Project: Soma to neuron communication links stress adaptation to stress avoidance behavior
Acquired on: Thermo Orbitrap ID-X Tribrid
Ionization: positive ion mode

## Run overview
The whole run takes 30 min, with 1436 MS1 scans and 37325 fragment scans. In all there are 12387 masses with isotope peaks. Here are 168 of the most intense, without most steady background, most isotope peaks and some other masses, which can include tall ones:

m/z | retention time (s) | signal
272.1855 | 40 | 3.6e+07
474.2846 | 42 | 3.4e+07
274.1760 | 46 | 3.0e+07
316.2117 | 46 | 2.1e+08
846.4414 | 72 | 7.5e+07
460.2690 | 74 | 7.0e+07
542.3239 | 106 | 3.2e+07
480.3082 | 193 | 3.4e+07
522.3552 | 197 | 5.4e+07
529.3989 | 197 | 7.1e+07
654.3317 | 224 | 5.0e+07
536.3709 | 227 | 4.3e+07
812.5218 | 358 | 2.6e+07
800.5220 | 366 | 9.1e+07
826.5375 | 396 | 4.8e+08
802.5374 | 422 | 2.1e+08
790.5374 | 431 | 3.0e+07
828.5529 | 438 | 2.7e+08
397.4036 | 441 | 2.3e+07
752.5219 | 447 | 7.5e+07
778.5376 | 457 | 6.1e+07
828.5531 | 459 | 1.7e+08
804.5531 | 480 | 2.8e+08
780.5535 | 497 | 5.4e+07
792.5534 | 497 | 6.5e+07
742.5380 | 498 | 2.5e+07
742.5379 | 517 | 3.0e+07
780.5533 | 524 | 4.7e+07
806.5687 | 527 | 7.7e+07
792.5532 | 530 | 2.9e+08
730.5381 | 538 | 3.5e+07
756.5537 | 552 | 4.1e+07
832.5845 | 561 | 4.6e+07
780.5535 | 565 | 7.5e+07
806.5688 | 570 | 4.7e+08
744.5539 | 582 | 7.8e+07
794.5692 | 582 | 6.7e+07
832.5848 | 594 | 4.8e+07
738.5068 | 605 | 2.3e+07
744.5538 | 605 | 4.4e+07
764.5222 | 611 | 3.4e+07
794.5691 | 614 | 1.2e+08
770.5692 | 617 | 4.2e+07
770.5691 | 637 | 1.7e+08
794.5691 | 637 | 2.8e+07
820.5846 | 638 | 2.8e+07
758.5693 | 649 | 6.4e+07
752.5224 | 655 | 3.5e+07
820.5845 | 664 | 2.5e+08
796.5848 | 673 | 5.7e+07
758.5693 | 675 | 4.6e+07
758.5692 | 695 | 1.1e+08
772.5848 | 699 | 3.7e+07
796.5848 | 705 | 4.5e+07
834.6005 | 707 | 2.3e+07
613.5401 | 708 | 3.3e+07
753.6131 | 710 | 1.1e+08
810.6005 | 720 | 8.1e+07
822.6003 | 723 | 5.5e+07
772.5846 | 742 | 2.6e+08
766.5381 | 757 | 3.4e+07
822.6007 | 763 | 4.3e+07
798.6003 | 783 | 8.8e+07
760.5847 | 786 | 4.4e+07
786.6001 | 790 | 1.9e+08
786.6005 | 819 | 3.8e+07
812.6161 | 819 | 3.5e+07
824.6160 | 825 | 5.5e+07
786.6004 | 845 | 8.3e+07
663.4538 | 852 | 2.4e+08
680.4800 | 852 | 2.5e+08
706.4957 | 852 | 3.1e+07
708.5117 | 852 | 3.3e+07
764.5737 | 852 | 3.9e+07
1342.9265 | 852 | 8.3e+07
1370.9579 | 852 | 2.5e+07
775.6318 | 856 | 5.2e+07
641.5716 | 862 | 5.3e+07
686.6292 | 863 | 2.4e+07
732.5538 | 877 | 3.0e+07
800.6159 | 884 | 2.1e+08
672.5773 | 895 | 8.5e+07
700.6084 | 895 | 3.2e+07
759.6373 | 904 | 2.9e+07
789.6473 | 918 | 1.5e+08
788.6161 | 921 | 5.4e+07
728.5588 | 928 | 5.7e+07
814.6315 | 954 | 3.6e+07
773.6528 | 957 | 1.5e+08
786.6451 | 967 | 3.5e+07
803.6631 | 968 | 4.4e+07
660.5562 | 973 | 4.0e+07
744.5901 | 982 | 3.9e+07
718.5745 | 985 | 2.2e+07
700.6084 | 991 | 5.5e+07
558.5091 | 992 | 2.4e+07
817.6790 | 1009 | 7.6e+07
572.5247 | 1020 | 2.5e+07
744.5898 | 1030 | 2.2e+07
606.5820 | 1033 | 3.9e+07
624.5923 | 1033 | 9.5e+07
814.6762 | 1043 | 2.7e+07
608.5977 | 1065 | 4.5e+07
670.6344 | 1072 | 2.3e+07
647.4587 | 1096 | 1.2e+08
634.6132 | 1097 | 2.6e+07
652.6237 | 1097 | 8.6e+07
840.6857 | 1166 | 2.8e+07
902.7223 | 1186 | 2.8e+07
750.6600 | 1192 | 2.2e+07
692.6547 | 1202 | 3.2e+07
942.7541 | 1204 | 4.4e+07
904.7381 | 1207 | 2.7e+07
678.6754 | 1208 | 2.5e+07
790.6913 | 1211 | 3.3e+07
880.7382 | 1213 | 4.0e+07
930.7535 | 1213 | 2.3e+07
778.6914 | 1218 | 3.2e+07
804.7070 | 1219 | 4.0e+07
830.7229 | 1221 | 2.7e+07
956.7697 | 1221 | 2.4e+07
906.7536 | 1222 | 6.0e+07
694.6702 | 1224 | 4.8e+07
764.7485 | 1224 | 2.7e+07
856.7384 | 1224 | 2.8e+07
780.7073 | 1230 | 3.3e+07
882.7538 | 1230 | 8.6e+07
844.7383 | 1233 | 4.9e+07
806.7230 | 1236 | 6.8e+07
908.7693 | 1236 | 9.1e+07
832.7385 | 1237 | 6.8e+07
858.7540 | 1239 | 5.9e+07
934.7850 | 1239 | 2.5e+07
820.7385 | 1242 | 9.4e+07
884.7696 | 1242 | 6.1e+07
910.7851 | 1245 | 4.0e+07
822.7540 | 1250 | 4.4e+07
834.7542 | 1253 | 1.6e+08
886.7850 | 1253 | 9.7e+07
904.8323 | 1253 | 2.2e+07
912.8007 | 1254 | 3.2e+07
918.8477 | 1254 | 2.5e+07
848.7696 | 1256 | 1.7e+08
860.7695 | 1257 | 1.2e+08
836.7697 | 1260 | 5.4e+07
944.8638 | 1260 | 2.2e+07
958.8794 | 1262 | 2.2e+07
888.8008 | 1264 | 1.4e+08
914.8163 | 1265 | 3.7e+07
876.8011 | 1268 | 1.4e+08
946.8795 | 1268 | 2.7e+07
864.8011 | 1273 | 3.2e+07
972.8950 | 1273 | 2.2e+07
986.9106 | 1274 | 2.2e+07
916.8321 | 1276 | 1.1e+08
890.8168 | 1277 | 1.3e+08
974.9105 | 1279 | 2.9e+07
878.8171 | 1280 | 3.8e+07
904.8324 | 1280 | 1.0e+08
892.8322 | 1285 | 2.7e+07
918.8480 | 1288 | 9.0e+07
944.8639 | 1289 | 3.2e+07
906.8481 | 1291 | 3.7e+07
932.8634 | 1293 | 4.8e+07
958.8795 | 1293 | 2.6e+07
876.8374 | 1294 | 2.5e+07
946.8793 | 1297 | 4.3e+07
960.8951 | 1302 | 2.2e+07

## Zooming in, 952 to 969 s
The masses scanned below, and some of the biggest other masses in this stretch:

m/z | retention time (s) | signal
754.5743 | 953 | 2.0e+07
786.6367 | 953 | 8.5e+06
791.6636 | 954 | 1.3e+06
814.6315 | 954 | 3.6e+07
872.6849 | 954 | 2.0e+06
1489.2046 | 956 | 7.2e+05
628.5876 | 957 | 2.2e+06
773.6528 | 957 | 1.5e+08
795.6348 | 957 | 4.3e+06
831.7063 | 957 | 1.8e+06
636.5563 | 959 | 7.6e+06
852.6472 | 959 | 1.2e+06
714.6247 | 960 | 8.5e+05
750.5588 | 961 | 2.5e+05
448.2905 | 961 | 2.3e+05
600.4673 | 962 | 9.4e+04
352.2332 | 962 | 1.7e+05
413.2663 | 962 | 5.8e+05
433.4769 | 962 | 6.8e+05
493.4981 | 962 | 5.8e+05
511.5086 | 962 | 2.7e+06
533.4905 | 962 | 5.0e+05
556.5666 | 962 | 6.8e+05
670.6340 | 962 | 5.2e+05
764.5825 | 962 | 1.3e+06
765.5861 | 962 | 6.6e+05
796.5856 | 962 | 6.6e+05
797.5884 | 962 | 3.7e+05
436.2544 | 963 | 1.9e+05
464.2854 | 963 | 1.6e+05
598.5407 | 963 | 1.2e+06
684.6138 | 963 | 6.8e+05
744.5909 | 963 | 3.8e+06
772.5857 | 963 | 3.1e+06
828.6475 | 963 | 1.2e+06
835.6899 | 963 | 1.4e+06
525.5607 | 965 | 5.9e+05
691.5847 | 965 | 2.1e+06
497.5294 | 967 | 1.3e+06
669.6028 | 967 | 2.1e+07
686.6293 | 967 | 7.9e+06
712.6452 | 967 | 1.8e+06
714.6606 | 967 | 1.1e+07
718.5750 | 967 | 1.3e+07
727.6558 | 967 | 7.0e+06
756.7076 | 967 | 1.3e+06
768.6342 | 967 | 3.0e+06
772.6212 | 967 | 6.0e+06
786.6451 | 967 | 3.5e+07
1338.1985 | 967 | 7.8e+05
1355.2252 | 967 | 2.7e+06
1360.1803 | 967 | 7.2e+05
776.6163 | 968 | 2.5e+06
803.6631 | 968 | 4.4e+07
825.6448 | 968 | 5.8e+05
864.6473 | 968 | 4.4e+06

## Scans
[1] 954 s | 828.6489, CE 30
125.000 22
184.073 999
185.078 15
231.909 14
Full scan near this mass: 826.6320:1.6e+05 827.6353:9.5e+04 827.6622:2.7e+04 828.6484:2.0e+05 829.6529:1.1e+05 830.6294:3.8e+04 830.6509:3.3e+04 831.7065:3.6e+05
Ion formula probably C47H91NO8P+.
Peak assignments:
m/z 184.073 C5H15NO4P+

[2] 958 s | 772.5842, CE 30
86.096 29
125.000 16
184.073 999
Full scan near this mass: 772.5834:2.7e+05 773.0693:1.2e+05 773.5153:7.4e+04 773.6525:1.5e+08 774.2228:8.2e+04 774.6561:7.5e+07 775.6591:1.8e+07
Likely formula C43H82NO8P ([M+H]+, ion C43H83NO8P+). Likely class: Glycerophospholipids.
Peak assignments:
m/z 184.073 C5H15NO4P+

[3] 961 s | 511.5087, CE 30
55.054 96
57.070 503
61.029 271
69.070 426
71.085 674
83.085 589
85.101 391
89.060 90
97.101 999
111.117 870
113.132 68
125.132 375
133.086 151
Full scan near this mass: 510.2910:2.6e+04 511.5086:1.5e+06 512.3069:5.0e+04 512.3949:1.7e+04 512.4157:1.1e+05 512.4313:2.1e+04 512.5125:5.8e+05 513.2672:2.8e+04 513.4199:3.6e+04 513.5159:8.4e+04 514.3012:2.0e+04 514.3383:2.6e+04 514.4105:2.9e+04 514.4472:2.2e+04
Ion formula probably C33H67O3+.
Peak assignments:
m/z 125.132 C9H17+
m/z 113.132 C8H17+
m/z 111.117 C8H15+
m/z 97.101 C7H13+
m/z 85.101 C6H13+
m/z 83.085 C6H11+
m/z 71.085 C5H11+
m/z 69.070 C5H9+
m/z 61.029 C2H5O2+
m/z 57.070 C4H9+
m/z 55.054 C4H7+

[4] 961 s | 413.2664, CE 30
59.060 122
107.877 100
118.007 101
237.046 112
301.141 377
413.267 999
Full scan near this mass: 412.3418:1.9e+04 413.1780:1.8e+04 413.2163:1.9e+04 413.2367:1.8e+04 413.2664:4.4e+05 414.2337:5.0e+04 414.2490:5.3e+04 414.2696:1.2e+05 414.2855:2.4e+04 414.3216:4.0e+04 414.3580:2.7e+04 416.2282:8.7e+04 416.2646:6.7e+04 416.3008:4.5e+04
Ion formula C24H38NaO4+; adduct and structure open. This scan alone may not settle the call.

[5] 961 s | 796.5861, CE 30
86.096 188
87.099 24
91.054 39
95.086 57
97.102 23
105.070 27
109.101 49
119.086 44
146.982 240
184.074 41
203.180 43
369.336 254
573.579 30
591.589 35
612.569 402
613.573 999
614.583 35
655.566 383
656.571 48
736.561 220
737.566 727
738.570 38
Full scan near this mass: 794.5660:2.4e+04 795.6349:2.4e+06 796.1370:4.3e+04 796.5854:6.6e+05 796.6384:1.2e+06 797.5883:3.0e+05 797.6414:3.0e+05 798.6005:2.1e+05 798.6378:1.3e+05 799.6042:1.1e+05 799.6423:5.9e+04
Ion formula C45H83NO8P+; adduct and structure open. The spectrum may be mixed.

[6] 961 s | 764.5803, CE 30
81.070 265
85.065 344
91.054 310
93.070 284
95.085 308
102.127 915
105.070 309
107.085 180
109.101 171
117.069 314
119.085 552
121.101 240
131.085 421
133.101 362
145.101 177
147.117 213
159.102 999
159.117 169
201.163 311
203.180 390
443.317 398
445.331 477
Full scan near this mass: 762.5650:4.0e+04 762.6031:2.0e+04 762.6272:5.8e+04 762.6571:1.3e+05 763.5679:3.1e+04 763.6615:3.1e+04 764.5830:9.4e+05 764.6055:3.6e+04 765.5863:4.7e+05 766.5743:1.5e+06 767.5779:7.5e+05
Ion formula C48H78NO6+; adduct and structure open. Likely class: Glycerolipids.
Peak assignments:
m/z 445.331 C28H45O4+
m/z 443.317 C31H41NO+•
m/z 203.180 C15H23+
m/z 201.163 C15H21+
m/z 159.117 C12H15+
m/z 159.102 C8H15O3+
m/z 147.117 C11H15+
m/z 145.101 C11H13+
m/z 133.101 C10H13+
m/z 131.085 C10H11+
m/z 121.101 C9H13+
m/z 119.085 C9H11+
m/z 117.069 C9H9+
m/z 109.101 C8H13+
m/z 107.085 C8H11+
m/z 105.070 C8H9+
m/z 95.085 C7H11+
m/z 93.070 C7H9+
m/z 91.054 C7H7+
m/z 85.065 C5H9O+
m/z 81.070 C6H9+

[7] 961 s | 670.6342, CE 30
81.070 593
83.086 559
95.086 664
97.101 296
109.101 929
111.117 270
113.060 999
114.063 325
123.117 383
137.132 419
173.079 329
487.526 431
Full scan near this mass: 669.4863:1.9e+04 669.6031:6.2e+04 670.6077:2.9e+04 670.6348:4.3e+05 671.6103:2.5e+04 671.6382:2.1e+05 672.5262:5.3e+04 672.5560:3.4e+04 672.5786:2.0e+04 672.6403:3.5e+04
Likely formula C41H80O5 ([M+NH4]+, ion C41H84NO5+).
Peak assignments:
m/z 137.132 C10H17+
m/z 123.117 C9H15+
m/z 113.060 C6H9O2+
m/z 111.117 C8H15+
m/z 109.101 C8H13+
m/z 97.101 C7H13+
m/z 95.086 C7H11+
m/z 83.086 C6H11+
m/z 81.070 C6H9+
Ranked candidates for C41H80O5 [M+NH4]+:
CC(=O)CCCCCCCCCCCCCCCCCCCCCCCCCCCCCCCC(C)OC1OC(C)C(O)CC1O (in silico) 15%
not listed 85%

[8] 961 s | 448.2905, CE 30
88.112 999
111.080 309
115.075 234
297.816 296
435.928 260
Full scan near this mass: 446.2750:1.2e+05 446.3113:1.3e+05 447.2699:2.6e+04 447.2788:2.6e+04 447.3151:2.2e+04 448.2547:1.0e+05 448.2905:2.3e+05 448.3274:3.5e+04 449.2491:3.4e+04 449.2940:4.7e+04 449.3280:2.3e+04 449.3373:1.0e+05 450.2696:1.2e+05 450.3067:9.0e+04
By mass alone: 111.080 C7H11O+, 88.112 C5H14N+. Tentative formulas, best first: C22H42NO8+ 0.48.

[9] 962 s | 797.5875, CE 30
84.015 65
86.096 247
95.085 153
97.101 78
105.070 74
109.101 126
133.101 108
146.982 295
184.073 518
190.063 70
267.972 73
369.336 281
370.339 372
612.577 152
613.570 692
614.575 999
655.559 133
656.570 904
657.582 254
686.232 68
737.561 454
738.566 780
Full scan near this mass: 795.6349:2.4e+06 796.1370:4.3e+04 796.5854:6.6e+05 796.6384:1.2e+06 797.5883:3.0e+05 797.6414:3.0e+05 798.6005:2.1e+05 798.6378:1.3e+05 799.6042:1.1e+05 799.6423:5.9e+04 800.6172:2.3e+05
Ion formula C45H83NO8P+; adduct and structure open. Likely class: Glycerophospholipids. What was isolated is the M+1 isotope of that ion.

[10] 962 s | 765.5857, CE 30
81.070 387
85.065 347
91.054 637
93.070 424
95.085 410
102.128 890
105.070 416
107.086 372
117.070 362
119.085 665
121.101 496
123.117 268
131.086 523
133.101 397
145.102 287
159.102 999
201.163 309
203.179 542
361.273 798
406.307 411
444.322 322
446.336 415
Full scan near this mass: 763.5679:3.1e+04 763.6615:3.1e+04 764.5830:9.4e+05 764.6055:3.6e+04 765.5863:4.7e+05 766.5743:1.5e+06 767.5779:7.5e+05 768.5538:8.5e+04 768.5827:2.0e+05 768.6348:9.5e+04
Ion formula probably C48H78NO6+. Likely class: Glycerolipids. What was isolated is the M+1 isotope of that ion.

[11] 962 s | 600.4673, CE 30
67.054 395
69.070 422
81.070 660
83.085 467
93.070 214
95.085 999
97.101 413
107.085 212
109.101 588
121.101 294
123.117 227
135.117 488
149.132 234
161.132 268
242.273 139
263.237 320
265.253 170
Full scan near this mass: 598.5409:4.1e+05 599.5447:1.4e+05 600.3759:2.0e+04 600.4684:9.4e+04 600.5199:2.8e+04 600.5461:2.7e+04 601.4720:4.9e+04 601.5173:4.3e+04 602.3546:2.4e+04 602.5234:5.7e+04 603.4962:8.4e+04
[M+NH4]+ of C30H62O10; probably Polidocanol, CCCCCCCCCCCCOCCOCCOCCOCCOCCOCCOCCOCCOCCO or a near isomer. Likely class: Organooxygen compounds. This scan alone may not settle the call.
Peak assignments:
m/z 265.253 C18H33O+
m/z 263.237 C18H31O+
m/z 161.132 C12H17+
m/z 149.132 C11H17+
m/z 135.117 C10H15+
m/z 123.117 C9H15+
m/z 121.101 C9H13+
m/z 109.101 C8H13+
m/z 107.085 C8H11+
m/z 97.101 C7H13+
m/z 95.085 C7H11+
m/z 93.070 C7H9+
m/z 83.085 C6H11+
m/z 81.070 C6H9+
m/z 69.070 C5H9+
m/z 67.054 C5H7+

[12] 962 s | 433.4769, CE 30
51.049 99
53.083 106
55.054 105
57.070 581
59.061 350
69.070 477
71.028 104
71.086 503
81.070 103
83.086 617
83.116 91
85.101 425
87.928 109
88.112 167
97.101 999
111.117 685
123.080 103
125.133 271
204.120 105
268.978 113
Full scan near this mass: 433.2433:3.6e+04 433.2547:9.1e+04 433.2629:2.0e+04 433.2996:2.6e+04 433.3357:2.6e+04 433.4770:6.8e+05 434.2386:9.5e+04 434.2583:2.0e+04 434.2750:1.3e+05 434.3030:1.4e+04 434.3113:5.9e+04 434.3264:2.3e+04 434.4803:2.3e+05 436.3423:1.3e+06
By mass alone: 125.133 C9H17+, 123.080 C8H11O+, 111.117 C8H15+, 97.101 C7H13+, 88.112 C5H14N+, 85.101 C6H13+, 83.086 C6H11+, 81.070 C6H9+, 71.086 C5H11+, 69.070 C5H9+, 59.061 C2H7N2+, 57.070 C4H9+, 55.054 C4H7+.

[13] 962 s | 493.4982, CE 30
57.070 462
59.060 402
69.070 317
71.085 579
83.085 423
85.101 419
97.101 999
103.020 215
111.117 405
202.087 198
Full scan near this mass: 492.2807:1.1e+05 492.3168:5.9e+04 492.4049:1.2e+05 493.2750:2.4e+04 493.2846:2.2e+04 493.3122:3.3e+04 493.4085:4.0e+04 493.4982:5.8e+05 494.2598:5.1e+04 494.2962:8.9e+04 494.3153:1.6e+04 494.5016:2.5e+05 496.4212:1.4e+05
Ion formula probably C33H65O2+. Another ion of the same compound would help confirm this.
Peak assignments:
m/z 111.117 C8H15+
m/z 97.101 C7H13+
m/z 85.101 C6H13+
m/z 83.085 C6H11+
m/z 71.085 C5H11+
m/z 69.070 C5H9+
m/z 57.070 C4H9+

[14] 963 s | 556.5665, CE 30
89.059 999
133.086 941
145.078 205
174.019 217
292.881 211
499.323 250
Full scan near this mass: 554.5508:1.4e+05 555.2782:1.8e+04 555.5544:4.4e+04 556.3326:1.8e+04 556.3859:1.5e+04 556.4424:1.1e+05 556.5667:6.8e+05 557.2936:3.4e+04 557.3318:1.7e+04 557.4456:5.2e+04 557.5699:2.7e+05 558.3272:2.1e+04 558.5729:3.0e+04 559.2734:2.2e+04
Ion formula probably C35H74NO3+. This scan alone may not settle the call.
Ranked candidates for C35H70O3 [M+NH4]+:
35-hydroxypentatriacontanoic acid, O=C(O)CCCCCCCCCCCCCCCCCCCCCCCCCCCCCCCCCCO 7%
CCCCCCCCCCCCCCCCC(O)C(C)CC(C)CC(C)CC(C)CC(C)CC(C)C(=O)O (in silico) 3%
not listed 90%

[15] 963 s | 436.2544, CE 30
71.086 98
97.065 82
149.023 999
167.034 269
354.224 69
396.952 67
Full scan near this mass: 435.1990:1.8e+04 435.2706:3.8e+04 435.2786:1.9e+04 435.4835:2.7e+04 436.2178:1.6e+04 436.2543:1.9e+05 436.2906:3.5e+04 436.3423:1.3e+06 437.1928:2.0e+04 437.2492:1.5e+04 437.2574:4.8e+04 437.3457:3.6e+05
By mass alone: 97.065 C6H9O+, 71.086 C5H11+. The spectrum may be mixed.

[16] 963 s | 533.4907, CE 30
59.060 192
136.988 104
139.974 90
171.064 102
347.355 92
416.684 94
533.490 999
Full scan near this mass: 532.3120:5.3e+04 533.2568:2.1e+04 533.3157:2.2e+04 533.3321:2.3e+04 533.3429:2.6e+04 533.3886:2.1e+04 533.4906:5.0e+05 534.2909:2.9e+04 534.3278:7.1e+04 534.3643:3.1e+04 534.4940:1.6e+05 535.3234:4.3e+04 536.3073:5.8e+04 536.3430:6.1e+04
Ion formula probably C33H66NaO3+. Another ion of the same compound would help confirm this.

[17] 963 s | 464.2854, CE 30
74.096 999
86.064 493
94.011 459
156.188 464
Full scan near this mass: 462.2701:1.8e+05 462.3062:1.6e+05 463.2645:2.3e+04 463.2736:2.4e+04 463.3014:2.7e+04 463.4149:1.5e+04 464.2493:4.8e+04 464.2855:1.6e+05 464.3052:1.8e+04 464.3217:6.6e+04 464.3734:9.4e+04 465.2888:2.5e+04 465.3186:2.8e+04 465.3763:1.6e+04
Ion formula probably C22H42NO9+. Another ion of the same compound would help confirm this. The spectrum may be mixed.
Peak assignments:
m/z 74.096 C4H12N+

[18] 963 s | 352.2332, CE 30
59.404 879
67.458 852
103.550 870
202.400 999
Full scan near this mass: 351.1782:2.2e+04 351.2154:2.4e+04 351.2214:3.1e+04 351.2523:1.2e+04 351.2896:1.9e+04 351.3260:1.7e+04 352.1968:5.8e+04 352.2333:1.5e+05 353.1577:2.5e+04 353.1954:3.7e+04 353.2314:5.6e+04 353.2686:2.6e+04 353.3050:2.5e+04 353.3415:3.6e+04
Ion formula probably C16H34NO7+. Another ion of the same compound would help confirm this. Much of the strong signal is not assigned to this ion.

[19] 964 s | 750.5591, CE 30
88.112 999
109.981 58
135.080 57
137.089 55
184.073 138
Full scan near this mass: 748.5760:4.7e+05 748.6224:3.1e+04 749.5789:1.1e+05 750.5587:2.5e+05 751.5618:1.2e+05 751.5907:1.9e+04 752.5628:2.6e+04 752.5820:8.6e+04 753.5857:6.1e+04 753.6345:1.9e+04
By mass alone: 135.080 C9H11O+, 88.112 C5H14N+.

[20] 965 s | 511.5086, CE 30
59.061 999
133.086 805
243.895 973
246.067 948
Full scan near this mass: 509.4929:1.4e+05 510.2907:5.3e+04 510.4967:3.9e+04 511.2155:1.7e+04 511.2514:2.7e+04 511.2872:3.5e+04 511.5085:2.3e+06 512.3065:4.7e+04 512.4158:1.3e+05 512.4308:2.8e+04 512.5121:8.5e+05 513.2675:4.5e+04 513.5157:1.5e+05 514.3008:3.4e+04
Ion formula probably C33H67O3+. This scan alone may not settle the call. Much of the strong signal is not assigned to this ion.

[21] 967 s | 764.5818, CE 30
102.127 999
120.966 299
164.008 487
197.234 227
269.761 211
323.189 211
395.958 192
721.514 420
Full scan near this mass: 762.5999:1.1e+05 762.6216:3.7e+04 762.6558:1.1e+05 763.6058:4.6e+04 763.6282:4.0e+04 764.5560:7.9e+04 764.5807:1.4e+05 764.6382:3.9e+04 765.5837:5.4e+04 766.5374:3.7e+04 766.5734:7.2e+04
Ion formula probably C48H78NO6+. This scan alone may not settle the call. Much of the strong signal is not assigned to this ion.

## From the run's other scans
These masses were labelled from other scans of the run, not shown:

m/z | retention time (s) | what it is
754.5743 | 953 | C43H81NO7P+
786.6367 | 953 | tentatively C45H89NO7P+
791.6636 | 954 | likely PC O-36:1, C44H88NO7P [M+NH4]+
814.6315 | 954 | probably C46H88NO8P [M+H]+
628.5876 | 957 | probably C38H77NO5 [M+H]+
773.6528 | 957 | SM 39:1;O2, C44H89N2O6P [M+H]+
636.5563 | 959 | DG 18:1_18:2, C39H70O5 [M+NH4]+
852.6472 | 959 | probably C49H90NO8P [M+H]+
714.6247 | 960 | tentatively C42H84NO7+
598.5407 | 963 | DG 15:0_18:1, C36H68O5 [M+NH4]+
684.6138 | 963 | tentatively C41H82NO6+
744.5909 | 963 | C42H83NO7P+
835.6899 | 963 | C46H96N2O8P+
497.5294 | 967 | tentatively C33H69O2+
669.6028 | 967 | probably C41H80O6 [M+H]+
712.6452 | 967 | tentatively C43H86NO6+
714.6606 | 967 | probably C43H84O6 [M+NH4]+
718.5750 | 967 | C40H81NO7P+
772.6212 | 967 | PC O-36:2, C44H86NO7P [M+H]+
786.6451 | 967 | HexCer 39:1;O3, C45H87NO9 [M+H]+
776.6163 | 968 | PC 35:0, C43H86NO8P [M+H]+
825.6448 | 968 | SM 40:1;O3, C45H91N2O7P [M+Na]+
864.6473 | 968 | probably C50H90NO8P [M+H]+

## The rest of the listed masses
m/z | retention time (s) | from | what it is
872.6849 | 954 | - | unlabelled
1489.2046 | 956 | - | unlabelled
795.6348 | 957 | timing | probably [M+Na]+ of the molecule that gives 773.6528 (SM 39:1;O2)
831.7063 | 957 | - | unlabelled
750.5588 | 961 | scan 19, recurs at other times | unlabelled (perhaps background, or a peak's tail)
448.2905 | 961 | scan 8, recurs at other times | unlabelled (perhaps background, or a peak's tail)
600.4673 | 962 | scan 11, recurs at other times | likely Polidocanol or an isomer, C30H62O10 [M+NH4]+, usually a lab contaminant (perhaps background, or a peak's tail)
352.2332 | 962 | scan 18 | tentatively C16H34NO7+ (the spectrum may be mixed)
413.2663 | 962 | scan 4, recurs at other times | probably C24H38NaO4+ (perhaps background, or a peak's tail)
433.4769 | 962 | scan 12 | unlabelled
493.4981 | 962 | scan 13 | tentatively C33H65O2+
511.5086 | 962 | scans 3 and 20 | tentatively C33H67O3+
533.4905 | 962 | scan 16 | tentatively C33H66NaO3+
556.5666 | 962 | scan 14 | tentatively C35H74NO3+
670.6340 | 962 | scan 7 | probably C41H80O5 [M+NH4]+
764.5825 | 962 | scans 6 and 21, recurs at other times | C48H78NO6+ (perhaps background, or a peak's tail)
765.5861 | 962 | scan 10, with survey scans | probably an isotope peak of 764.5825
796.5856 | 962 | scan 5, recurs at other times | probably C45H83NO8P+ (the spectrum may be mixed) (perhaps background, or a peak's tail)
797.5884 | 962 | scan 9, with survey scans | probably an isotope peak of 796.5856
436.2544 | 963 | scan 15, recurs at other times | unlabelled (perhaps background, or a peak's tail)
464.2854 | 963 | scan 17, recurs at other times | tentatively C22H42NO9+ (the spectrum may be mixed) (perhaps background, or a peak's tail)
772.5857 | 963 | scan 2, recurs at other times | probably C43H82NO8P [M+H]+ (perhaps background, or a peak's tail)
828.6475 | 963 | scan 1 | tentatively C47H91NO8P+
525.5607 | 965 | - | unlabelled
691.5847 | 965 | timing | probably [M+Na]+ of the molecule that gives 669.6028 (C41H80O6)
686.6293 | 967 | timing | probably [M+NH4]+ of the molecule that gives 669.6028 (C41H80O6)
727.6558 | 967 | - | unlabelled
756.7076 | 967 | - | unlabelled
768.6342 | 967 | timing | probably [M+H-H2O]+ of the molecule that gives 786.6451 (HexCer 39:1;O3)
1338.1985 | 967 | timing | probably [2M+H]+ of the molecule that gives 669.6028 (C41H80O6)
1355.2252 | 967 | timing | probably [2M+NH4]+ of the molecule that gives 669.6028 (C41H80O6)
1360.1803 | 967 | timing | probably [2M+Na]+ of the molecule that gives 669.6028 (C41H80O6)
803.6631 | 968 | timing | probably [M+H]+ of the molecule that gives 825.6448 (SM 40:1;O3)

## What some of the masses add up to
- At 957 s, 2 masses probably come from one molecule, SM 39:1;O2 (C44H89N2O6P): 773.6528 [M+H]+ and 795.6348 [M+Na]+.
- At 967 s, 2 masses probably come from one molecule, HexCer 39:1;O3 (C45H87NO9): 786.6451 [M+H]+ and 768.6342 [M+H-H2O]+.
- At 967 s, 6 masses probably come from one molecule, C41H80O6: 669.6028 [M+H]+, 691.5847 [M+Na]+, 686.6293 [M+NH4]+, 1338.1985 [2M+H]+, 1360.1803 [2M+Na]+ and 1355.2252 [2M+NH4]+.
- At 968 s, 2 masses probably come from one molecule, SM 40:1;O3 (C45H91N2O7P): 825.6448 [M+Na]+ and 803.6631 [M+H]+.